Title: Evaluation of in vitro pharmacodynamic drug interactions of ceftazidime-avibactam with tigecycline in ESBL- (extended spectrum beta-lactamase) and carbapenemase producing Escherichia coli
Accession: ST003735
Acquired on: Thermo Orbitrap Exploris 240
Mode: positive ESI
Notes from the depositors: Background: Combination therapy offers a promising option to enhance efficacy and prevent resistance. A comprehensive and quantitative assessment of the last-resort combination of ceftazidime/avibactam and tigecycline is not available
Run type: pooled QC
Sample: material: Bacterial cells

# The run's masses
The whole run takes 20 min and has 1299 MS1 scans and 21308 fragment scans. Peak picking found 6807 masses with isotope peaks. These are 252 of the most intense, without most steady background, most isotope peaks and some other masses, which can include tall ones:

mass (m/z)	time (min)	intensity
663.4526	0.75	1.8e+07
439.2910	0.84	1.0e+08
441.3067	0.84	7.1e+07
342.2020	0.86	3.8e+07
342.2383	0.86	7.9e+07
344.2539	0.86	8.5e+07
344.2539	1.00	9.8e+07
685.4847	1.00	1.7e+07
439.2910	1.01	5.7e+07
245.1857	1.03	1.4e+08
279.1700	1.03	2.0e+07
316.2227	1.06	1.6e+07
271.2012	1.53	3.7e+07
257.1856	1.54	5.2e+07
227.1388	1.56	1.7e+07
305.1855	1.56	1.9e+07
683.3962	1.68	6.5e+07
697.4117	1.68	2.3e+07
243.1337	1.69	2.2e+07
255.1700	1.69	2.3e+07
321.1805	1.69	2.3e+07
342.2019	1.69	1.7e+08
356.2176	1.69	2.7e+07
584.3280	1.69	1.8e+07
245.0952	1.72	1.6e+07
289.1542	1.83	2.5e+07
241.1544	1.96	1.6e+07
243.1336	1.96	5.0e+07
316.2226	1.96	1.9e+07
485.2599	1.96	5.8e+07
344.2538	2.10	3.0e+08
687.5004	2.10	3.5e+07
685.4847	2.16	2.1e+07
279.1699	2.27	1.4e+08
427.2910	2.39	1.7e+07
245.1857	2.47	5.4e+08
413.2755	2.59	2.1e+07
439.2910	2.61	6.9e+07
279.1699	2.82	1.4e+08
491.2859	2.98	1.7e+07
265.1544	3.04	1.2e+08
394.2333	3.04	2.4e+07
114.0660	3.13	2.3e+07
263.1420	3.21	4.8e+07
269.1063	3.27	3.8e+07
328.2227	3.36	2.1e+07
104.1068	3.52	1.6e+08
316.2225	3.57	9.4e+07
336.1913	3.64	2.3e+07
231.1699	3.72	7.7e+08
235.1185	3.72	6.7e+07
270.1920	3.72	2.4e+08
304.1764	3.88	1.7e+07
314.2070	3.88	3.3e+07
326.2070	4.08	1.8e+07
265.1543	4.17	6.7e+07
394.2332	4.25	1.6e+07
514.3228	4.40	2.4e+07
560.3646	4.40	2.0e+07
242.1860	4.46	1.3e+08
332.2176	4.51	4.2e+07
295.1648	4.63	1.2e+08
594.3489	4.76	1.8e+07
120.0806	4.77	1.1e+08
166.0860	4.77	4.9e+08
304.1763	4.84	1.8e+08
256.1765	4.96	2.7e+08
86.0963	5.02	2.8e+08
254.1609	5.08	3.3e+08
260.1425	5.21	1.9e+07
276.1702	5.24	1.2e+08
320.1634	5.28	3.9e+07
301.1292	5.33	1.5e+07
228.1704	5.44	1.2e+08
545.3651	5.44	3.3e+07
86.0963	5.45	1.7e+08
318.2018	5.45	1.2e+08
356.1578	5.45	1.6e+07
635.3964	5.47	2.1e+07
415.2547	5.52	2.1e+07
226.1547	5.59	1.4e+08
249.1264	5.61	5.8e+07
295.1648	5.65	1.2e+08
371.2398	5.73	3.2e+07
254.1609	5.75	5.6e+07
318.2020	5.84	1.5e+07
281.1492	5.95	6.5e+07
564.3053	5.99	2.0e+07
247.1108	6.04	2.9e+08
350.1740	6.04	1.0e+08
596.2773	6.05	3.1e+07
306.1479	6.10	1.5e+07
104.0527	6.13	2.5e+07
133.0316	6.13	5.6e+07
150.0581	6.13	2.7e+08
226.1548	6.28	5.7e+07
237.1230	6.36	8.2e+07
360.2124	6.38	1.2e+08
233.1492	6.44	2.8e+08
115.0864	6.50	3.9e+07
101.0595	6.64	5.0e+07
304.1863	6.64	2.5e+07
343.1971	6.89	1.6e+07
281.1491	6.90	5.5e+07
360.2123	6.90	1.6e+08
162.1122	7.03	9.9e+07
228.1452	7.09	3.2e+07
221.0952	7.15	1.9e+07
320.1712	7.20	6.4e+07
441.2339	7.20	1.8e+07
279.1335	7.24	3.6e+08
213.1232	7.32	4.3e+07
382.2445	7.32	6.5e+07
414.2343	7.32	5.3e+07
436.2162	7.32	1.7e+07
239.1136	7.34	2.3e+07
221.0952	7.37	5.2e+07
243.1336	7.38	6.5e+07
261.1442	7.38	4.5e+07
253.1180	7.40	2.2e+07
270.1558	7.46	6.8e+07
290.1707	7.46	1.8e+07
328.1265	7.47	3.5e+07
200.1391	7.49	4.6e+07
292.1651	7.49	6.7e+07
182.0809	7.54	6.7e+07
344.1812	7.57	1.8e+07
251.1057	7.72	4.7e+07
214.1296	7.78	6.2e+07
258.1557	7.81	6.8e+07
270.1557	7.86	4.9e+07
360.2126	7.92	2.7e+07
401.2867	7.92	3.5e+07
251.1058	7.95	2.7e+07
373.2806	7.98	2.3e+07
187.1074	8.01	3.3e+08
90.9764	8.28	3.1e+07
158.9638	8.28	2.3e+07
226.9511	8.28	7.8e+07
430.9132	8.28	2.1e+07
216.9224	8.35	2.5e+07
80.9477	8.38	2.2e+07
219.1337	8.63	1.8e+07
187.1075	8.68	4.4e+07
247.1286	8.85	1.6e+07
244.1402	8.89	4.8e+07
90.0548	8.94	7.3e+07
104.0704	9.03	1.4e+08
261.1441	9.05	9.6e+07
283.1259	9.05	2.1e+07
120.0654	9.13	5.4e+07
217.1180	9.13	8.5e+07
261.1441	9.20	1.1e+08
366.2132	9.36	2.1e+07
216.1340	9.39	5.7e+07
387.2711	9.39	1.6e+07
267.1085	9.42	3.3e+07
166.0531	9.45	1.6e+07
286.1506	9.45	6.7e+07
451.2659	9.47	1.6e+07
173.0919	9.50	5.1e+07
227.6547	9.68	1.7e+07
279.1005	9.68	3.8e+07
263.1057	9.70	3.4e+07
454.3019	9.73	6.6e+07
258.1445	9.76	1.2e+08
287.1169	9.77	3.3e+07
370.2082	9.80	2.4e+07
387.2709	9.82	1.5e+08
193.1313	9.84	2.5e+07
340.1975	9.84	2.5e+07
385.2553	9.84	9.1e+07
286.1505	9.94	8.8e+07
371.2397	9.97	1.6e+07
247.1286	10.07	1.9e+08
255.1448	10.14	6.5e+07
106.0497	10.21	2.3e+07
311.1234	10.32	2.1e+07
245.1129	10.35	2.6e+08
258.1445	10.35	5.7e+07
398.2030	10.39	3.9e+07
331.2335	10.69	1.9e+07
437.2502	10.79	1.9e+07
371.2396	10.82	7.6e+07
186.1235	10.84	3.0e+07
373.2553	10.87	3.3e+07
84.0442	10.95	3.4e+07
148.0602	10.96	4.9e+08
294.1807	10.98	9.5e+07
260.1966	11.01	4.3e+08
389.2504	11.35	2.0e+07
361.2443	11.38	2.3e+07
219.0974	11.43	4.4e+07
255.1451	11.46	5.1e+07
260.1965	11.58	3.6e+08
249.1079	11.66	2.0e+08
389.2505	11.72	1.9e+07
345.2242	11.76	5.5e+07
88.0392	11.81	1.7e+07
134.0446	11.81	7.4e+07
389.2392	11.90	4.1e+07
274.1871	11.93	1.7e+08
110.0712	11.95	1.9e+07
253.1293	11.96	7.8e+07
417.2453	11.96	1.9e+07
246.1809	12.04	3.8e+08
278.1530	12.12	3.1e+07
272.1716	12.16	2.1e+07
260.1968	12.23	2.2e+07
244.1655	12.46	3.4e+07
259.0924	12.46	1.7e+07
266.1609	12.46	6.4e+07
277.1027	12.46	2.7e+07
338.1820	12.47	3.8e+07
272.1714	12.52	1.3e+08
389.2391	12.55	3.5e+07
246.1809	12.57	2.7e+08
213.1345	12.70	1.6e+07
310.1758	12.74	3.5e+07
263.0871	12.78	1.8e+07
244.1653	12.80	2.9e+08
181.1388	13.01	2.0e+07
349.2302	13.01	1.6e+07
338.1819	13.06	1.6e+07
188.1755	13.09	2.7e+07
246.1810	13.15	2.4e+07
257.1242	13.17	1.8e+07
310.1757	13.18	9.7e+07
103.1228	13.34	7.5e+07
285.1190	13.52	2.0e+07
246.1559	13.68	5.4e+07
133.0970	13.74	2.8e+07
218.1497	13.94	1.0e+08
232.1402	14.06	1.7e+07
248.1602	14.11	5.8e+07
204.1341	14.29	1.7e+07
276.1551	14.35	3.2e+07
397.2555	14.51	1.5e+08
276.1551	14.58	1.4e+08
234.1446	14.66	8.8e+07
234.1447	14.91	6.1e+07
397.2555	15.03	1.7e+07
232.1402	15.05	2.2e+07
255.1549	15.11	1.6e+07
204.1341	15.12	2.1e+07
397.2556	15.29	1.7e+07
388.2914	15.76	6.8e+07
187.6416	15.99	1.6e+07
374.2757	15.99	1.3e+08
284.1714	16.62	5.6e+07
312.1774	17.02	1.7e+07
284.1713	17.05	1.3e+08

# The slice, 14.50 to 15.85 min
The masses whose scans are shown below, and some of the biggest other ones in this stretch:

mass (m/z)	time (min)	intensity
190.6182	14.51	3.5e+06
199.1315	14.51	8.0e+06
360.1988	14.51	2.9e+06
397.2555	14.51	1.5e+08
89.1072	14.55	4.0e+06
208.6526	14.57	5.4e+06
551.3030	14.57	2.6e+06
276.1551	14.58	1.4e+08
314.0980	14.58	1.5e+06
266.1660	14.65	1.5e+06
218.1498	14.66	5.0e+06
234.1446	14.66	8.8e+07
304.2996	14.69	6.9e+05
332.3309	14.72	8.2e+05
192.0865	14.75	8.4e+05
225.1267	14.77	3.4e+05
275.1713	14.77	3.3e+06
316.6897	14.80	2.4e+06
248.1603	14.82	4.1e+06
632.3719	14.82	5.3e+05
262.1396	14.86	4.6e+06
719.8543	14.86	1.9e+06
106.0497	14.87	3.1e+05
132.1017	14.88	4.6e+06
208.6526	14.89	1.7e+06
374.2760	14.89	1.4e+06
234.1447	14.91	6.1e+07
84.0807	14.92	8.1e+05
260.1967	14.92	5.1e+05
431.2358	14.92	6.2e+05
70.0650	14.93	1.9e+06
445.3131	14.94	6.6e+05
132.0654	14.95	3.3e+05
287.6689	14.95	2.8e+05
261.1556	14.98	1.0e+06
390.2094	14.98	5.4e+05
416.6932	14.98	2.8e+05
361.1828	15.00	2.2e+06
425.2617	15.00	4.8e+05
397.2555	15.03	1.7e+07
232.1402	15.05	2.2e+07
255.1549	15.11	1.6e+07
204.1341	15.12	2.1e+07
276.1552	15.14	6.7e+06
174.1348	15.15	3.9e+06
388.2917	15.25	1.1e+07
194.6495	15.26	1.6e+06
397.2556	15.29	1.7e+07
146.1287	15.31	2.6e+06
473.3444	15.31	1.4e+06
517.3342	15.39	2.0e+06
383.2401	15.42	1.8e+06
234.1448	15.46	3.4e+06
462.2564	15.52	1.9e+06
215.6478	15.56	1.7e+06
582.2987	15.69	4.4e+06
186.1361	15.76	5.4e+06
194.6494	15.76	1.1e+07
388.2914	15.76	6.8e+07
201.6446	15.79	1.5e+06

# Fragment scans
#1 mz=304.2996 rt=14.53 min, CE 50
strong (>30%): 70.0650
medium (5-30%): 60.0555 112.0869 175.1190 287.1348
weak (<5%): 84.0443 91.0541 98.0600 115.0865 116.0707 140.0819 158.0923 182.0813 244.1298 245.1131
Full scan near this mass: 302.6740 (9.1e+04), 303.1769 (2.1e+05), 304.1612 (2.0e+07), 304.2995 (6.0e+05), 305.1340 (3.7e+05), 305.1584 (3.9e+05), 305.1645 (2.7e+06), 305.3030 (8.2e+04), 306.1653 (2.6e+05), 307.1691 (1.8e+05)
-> [M]+ of C21H38N; a weak lead is Benzododecinium, CCCCCCCCCCCC[N+](C)(C)Cc1ccccc1 or something close to it. Confidence 0.68. The spectrum may be mixed.
Assigned peaks: m/z 70.0650 C4H8N+

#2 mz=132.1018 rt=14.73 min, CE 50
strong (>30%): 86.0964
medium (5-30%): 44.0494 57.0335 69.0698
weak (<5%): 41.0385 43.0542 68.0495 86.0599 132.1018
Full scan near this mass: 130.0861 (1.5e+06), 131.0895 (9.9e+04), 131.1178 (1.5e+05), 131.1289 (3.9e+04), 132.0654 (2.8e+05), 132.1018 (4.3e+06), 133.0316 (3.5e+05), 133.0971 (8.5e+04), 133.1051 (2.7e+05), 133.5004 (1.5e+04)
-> Tentative: Leucine (C6H13NO2, [M+H]+), CC(C)CC(N)C(=O)O, or a close isomer. The spectrum does not separate it from Norleucine (CCCCC(N)C(=O)O).
Assigned peaks: m/z 41.0385 C3H5+ loss of C3H9NO2; m/z 43.0542 C3H7+ loss of C3H7NO2; m/z 44.0494 C2H6N+ loss of C4H8O2; m/z 69.0698 C5H9+ loss of CH5NO2; m/z 86.0964 C5H12N+ loss of CH2O2; m/z 132.1018 C6H14NO2+ precursor

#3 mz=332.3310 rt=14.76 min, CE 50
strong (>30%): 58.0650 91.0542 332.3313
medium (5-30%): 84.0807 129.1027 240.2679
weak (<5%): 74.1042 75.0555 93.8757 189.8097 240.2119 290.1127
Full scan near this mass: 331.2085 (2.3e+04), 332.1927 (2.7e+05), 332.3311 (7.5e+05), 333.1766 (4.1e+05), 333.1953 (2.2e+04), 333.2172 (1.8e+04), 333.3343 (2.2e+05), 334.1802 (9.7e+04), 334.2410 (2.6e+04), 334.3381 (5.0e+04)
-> The ion is C23H42N+. Confidence 1.00. Class: Benzene and substituted derivatives.
Assigned peaks: m/z 58.0650 C3H8N+; m/z 84.0807 C5H10N+; m/z 91.0542 C7H7+; m/z 240.2679 C16H34N+ loss of C7H8; m/z 332.3313 C23H42N+ precursor

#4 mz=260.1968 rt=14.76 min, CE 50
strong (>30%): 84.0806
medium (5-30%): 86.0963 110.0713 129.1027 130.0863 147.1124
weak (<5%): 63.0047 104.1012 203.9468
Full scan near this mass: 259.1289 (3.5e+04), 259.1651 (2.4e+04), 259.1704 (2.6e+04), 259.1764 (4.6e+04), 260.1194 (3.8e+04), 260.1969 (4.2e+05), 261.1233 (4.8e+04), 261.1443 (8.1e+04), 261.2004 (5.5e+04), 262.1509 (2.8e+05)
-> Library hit: H-Lys-Leu-OH; C12H25N3O3; [M+H]+; CC(C)CC(NC(=O)C(N)CCCCN)C(=O)O. The isomer Lysyl-Isoleucine (CCC(C)C(NC(=O)C(N)CCCCN)C(=O)O) fits about as well.
Assigned peaks: m/z 84.0806 C5H10N+; m/z 86.0963 C5H12N+; m/z 129.1027 C6H13N2O+; m/z 130.0863 C6H12NO2+; m/z 147.1124 C6H15N2O2+

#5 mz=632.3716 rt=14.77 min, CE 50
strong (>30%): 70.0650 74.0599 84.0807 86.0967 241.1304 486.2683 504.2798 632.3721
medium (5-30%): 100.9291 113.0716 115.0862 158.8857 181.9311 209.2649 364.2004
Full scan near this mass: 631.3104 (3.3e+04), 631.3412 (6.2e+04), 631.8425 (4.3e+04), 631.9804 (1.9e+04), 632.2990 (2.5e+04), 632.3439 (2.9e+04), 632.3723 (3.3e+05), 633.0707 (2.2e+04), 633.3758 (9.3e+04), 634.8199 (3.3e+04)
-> Likely formula C26H49N9O9 ([M+H]+, ion C26H50N9O9+). Confidence 0.96.
Assigned peaks: m/z 70.0650 C4H8N+; m/z 74.0599 C3H8NO+; m/z 84.0807 C5H10N+; m/z 86.0967 C5H12N+; m/z 113.0716 C5H9N2O+; m/z 115.0862 C5H11N2O+; m/z 241.1304 C12H19NO4+•; m/z 632.3721 C26H50N9O9+ precursor

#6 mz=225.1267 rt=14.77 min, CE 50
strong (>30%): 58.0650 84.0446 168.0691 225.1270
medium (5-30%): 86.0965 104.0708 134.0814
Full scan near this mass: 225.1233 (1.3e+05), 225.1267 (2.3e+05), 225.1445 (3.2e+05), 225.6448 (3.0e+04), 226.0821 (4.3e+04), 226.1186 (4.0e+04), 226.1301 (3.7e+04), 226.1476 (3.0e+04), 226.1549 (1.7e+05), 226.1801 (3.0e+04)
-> The ion is C8H21N2O3S+. Confidence 0.99.
Structure candidates for C8H21N2O3S [M]+, most likely first: 3-aminopropyl-dimethyl-(3-sulfopropyl)azanium, C[N+](C)(CCCN)CCCS(=O)(=O)O 13%; something else 87%
Assigned peaks: m/z 58.0650 C3H8N+; m/z 84.0446 C4H6NO+; m/z 86.0965 C5H12N+; m/z 104.0708 C4H10NO2+; m/z 134.0814 C5H12NO3+ loss of C3H9NS; m/z 168.0691 C5H14NO3S+ loss of C3H7N; m/z 225.1270 C8H21N2O3S+ precursor

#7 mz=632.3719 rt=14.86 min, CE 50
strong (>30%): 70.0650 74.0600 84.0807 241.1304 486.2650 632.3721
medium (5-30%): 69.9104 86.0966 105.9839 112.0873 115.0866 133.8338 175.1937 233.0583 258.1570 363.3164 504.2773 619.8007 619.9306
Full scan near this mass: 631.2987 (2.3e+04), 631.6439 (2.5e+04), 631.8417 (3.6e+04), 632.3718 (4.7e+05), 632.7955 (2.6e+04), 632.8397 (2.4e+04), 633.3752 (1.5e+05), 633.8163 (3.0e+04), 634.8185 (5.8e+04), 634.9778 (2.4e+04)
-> Likely formula C26H49N9O9 ([M+H]+, ion C26H50N9O9+). Confidence 0.96.
Assigned peaks: m/z 70.0650 C4H8N+; m/z 74.0600 C3H8NO+; m/z 84.0807 C5H10N+; m/z 86.0966 C5H12N+; m/z 112.0873 C5H10N3+; m/z 115.0866 C5H11N2O+; m/z 241.1304 C12H19NO4+•; m/z 504.2773 C20H38N7O8+; m/z 632.3721 C26H50N9O9+ precursor

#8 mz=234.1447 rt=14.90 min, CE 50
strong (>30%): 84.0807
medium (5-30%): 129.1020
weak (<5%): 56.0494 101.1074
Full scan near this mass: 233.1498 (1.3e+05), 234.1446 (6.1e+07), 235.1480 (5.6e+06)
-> Likely formula C9H19N3O4 ([M+H]+, ion C9H20N3O4+). Confidence 0.99.
Structure candidates for C9H19N3O4 [M+H]+, most likely first: Seryl-lysine, NCCCCC(NC(=O)C(N)CO)C(=O)O 33%; Lysyl-serine, NCCCCC(N)C(=O)NC(CO)C(=O)O 5%; something else 62%
Assigned peaks: m/z 84.0807 C5H10N+; m/z 129.1020 C6H13N2O+

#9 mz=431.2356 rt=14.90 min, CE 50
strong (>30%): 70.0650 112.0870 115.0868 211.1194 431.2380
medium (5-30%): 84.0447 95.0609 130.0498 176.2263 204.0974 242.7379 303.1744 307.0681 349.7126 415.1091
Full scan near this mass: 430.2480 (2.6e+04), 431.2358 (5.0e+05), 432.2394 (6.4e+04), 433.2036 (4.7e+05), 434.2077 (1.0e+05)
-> Likely formula C16H30N8O6 ([M+H]+, ion C16H31N8O6+). Confidence 0.95.
Assigned peaks: m/z 70.0650 C4H8N+; m/z 84.0447 C4H6NO+; m/z 95.0609 C5H7N2+; m/z 112.0870 C5H10N3+; m/z 115.0868 C5H11N2O+; m/z 130.0498 C5H8NO3+; m/z 204.0974 C7H14N3O4+; m/z 211.1194 C9H15N4O2+; m/z 431.2380 C16H31N8O6+ precursor

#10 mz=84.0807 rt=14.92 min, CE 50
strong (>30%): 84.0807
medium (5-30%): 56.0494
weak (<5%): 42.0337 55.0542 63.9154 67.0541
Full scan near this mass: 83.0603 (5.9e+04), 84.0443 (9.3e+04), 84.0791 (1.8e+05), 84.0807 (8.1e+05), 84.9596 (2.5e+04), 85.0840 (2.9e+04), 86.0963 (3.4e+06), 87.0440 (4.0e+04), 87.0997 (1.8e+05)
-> The ion is C5H10N+. May be an in-source fragment. Confidence 1.00.
Assigned peaks: m/z 42.0337 C2H4N+ loss of C3H6; m/z 55.0542 C4H7+ loss of CH3N; m/z 56.0494 C3H6N+ loss of C2H4; m/z 67.0541 C5H7+ loss of NH3; m/z 84.0807 C5H10N+ precursor

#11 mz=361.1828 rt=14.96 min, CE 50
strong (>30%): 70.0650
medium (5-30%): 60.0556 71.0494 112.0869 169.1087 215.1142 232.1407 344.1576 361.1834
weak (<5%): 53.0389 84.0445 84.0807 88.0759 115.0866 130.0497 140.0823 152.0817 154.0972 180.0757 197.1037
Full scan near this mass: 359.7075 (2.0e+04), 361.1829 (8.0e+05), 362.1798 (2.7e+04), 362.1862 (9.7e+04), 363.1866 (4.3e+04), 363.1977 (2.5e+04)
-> Level 3: related to the [M+H]+ ion of Arg-gly-asp, N=C(N)NCCCC(N)C(=O)NCC(=O)NC(CC(=O)O)C(=O)O, with +CH2 (+14.0157 Da). Ion C13H25N6O6+, neutral C13H24N6O6. Probably one more CH2 (methylated form or homolog); the site is not known. The scaffold is a hypothesis.
Assigned peaks: m/z 70.0650 C4H8N+; m/z 71.0494 C4H7O+; m/z 84.0807 C5H10N+; m/z 112.0869 C5H10N3+; m/z 115.0866 C5H11N2O+; m/z 140.0823 C6H10N3O+; m/z 152.0817 C7H10N3O+; m/z 154.0972 C7H12N3O+; m/z 169.1087 C7H13N4O+; m/z 180.0757 C8H10N3O2+; m/z 197.1037 C8H13N4O2+; m/z 215.1142 C8H15N4O3+; m/z 232.1407 C8H18N5O3+; m/z 361.1834 C13H25N6O6+ precursor

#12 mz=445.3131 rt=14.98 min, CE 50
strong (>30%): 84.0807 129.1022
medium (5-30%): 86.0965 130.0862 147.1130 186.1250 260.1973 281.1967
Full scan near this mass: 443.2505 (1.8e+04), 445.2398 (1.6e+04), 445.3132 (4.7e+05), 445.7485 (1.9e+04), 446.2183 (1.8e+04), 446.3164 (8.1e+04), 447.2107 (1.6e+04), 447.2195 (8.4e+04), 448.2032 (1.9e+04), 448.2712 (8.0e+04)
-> Likely formula C20H40N6O5 ([M+H]+, ion C20H41N6O5+). Confidence 0.99. Class: Polypeptides.
Structure candidates for C20H40N6O5 [M+H]+, most likely first: CC(C)CC(NC(=O)CNC(=O)C(N)CCCCN)C(=O)NC(CCCCN)C(=O)O (in silico) 6%; CC(C)CC(NC(=O)C(CCCCN)NC(=O)CN)C(=O)NC(CCCCN)C(=O)O (in silico) 5%; something else 89%
Assigned peaks: m/z 84.0807 C5H10N+; m/z 86.0965 C5H12N+; m/z 129.1022 C6H13N2O+; m/z 130.0862 C6H12NO2+; m/z 147.1130 C6H15N2O2+; m/z 260.1973 C12H26N3O3+; m/z 281.1967 C14H25N4O2+

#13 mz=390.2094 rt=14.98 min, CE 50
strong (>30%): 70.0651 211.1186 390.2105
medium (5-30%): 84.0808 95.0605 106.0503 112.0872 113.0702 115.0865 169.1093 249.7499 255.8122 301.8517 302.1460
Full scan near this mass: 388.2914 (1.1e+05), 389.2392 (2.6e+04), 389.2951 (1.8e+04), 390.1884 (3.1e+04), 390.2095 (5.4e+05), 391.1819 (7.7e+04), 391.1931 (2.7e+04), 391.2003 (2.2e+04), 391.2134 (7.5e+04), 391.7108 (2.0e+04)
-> Likely formula C14H27N7O6 ([M+H]+, ion C14H28N7O6+). Confidence 0.76.
Assigned peaks: m/z 70.0651 C4H8N+; m/z 84.0808 C5H10N+; m/z 95.0605 C5H7N2+; m/z 106.0503 C3H8NO3+; m/z 112.0872 C5H10N3+; m/z 113.0702 C5H9N2O+; m/z 115.0865 C5H11N2O+; m/z 211.1186 C9H15N4O2+; m/z 302.1460 C11H20N5O5+ loss of C3H8N2O; m/z 390.2105 C14H28N7O6+ precursor

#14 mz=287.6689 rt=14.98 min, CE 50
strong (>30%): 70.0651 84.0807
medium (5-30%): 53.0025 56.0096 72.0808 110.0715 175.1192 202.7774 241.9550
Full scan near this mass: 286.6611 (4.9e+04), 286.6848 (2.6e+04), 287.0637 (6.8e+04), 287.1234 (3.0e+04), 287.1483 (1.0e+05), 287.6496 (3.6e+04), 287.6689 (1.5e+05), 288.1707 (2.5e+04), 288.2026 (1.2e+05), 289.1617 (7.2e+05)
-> Fragments with one fitting formula: 84.0807 C5H10N+, 72.0808 C4H10N+, 70.0651 C4H8N+.

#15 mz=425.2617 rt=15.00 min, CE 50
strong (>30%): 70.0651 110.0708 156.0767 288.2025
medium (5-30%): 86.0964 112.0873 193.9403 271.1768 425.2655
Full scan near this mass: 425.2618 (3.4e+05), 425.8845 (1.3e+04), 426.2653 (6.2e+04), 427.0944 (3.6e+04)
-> [M+H]+ of C18H32N8O4; a weak lead is CCC(C)C(NC(=O)C(N)CCCN=C(N)N)C(=O)NC(Cc1cnc[nH]1)C(=O)O or something close to it. Confidence 0.52.
Assigned peaks: m/z 70.0651 C4H8N+; m/z 86.0964 C5H12N+; m/z 110.0708 C5H8N3+; m/z 112.0873 C5H10N3+; m/z 156.0767 C6H10N3O2+; m/z 271.1768 C12H23N4O3+; m/z 288.2025 C12H26N5O3+; m/z 425.2655 C18H33N8O4+ precursor

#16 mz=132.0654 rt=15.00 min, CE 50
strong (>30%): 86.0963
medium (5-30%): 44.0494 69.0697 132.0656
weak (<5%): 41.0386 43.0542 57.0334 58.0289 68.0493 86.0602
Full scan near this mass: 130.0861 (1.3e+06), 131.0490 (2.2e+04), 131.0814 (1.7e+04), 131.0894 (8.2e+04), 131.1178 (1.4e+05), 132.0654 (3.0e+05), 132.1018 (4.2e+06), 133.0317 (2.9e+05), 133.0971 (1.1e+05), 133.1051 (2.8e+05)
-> The ion is C5H10NO3+. Much of the strong signal is not assigned to this ion. The spectrum may be mixed.

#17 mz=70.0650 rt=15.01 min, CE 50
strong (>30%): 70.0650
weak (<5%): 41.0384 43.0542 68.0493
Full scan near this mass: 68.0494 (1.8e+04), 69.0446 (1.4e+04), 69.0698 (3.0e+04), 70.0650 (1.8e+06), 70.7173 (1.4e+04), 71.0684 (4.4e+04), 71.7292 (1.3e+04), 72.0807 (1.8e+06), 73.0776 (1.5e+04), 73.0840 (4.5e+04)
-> The ion is C4H8N+. May be an in-source fragment. Confidence 0.99.
Assigned peaks: m/z 41.0384 C3H5+ loss of CH3N; m/z 43.0542 C3H7+ loss of HCN; m/z 70.0650 C4H8N+ precursor

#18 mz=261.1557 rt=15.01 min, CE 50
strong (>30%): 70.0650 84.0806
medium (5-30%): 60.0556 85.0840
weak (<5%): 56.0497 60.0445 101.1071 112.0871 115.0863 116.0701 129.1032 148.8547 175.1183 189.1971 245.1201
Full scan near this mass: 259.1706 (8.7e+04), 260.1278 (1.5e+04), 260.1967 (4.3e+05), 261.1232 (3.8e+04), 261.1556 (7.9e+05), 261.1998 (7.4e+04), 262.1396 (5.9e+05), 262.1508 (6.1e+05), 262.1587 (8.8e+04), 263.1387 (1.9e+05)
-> Likely formula C10H20N4O4 ([M+H]+, ion C10H21N4O4+). Confidence 0.78.
Assigned peaks: m/z 70.0650 C4H8N+; m/z 84.0806 C5H10N+; m/z 175.1183 C6H15N4O2+ loss of C4H6O2

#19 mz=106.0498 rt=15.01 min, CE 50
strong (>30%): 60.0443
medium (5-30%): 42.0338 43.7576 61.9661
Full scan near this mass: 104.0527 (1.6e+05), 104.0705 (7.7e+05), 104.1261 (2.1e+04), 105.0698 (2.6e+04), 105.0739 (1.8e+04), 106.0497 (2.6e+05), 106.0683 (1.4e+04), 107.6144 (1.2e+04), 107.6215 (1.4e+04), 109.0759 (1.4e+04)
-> Likely formula C3H7NO3 ([M+H]+, ion C3H8NO3+). Confidence 0.89.
Structure candidates for C3H7NO3 [M+H]+, most likely first: SERINE, NC(CO)C(=O)O 5%; 2-amino-2-hydroxypropanoic acid, CC(N)(O)C(=O)O 4%; Hydroxyalanine, CC(NO)C(=O)O 3%; something else 88%
Assigned peaks: m/z 42.0338 C2H4N+ loss of CH2O2 + H2O; m/z 60.0443 C2H6NO+ loss of CH2O2

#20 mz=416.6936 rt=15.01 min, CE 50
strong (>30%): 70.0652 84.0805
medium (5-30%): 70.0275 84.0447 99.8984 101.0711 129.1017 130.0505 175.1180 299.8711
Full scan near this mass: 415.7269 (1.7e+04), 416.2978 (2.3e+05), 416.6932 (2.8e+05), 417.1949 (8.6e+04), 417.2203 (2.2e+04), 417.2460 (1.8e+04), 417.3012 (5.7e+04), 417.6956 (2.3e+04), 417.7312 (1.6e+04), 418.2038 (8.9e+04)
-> Fragments with one fitting formula: 129.1017 C6H13N2O+, 101.0711 C4H9N2O+, 84.0805 C5H10N+, 84.0447 C4H6NO+, 70.0652 C4H8N+.

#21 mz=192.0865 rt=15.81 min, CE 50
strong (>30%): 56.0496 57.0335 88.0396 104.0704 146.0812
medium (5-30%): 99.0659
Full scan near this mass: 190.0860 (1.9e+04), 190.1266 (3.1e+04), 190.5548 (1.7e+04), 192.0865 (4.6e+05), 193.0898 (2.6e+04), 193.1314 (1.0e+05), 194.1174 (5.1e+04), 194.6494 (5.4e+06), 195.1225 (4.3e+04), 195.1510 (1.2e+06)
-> Likely formula C7H13NO5 ([M+H]+, ion C7H14NO5+). Confidence 0.97.
Structure candidates for C7H13NO5 [M+H]+, most likely first: CC1(C(=O)O)NC(CO)(CO)CO1 34%; something else 66%
Assigned peaks: m/z 56.0496 C3H6N+; m/z 57.0335 C3H5O+; m/z 88.0396 C3H6NO2+; m/z 104.0704 C4H10NO2+ loss of C3H4O3; m/z 146.0812 C6H12NO3+ loss of CH2O2

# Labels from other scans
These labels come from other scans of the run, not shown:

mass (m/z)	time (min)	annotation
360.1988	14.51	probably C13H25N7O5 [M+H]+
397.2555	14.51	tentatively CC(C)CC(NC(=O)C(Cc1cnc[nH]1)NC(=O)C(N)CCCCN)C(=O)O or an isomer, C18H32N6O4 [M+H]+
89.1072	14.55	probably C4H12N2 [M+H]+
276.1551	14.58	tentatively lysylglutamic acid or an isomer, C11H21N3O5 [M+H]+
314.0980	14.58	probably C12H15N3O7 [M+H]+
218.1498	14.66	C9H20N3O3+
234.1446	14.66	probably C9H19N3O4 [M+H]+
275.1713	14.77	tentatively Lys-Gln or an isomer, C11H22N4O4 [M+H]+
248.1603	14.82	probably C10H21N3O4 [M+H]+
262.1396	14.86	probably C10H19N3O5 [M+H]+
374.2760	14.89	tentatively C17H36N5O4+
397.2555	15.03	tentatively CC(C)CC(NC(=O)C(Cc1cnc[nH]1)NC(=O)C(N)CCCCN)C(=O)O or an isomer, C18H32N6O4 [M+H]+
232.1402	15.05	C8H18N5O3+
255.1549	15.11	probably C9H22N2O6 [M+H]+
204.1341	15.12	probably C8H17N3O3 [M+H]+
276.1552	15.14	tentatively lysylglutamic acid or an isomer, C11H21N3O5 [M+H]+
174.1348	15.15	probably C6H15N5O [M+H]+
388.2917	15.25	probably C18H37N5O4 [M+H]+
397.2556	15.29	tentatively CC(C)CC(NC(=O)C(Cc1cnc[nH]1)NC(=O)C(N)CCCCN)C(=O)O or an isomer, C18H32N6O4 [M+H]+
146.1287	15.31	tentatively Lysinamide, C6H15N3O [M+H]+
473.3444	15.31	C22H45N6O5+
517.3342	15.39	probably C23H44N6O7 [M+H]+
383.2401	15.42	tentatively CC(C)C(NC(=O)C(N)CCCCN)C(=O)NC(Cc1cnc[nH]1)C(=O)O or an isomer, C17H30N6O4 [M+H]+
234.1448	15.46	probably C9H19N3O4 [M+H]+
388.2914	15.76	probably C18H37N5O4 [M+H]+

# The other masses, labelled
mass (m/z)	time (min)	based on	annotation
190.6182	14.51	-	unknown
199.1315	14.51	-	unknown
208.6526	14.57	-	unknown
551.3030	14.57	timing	probably [2M+H]+ of the molecule that gives 276.1551 (tentatively lysylglutamic acid or an isomer)
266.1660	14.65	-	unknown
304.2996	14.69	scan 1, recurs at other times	tentatively Benzododecinium or an isomer, C21H38N [M]+ (the spectrum may be mixed), usually a lab contaminant (perhaps background, or a peak's tail)
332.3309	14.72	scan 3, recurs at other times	C23H42N+ (perhaps background, or a peak's tail)
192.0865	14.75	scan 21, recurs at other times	probably C7H13NO5 [M+H]+ (perhaps background, or a peak's tail)
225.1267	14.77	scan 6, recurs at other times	C8H21N2O3S+ (perhaps background, or a peak's tail)
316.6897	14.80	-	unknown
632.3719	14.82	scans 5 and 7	probably C26H49N9O9 [M+H]+
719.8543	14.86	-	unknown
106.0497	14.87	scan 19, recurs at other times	probably C3H7NO3 [M+H]+ (perhaps background, or a peak's tail)
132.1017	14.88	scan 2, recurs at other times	tentatively Leucine or an isomer, C6H13NO2 [M+H]+ (perhaps background, or a peak's tail)
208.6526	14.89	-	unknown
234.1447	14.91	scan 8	probably C9H19N3O4 [M+H]+
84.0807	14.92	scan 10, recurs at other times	C5H10N+ (perhaps background, or a peak's tail)
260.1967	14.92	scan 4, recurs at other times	putatively H-Lys-Leu-OH or an isomer, C12H25N3O3 [M+H]+ (perhaps background, or a peak's tail)
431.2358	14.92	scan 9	probably C16H30N8O6 [M+H]+
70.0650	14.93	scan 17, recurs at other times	C4H8N+ (perhaps background, or a peak's tail)
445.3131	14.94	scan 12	probably C20H40N6O5 [M+H]+
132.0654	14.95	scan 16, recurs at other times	probably C5H10NO3+ (the spectrum may be mixed) (perhaps background, or a peak's tail)
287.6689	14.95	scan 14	unknown
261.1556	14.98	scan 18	probably C10H20N4O4 [M+H]+
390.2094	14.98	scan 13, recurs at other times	probably C14H27N7O6 [M+H]+ (perhaps background, or a peak's tail)
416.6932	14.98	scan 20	unknown
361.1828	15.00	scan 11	probably C13H24N6O6 [M+H]+
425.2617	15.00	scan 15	tentatively CCC(C)C(NC(=O)C(N)CCCN=C(N)N)C(=O)NC(Cc1cnc[nH]1)C(=O)O or an isomer, C18H32N8O4 [M+H]+
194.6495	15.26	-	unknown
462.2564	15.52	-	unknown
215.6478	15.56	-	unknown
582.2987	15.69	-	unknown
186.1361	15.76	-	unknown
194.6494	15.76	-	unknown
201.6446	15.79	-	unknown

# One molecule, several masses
- At 14.58 min, 2 masses probably come from one molecule, tentatively lysylglutamic acid or an isomer (C11H21N3O5): 276.1551 [M+H]+ and 551.3030 [2M+H]+.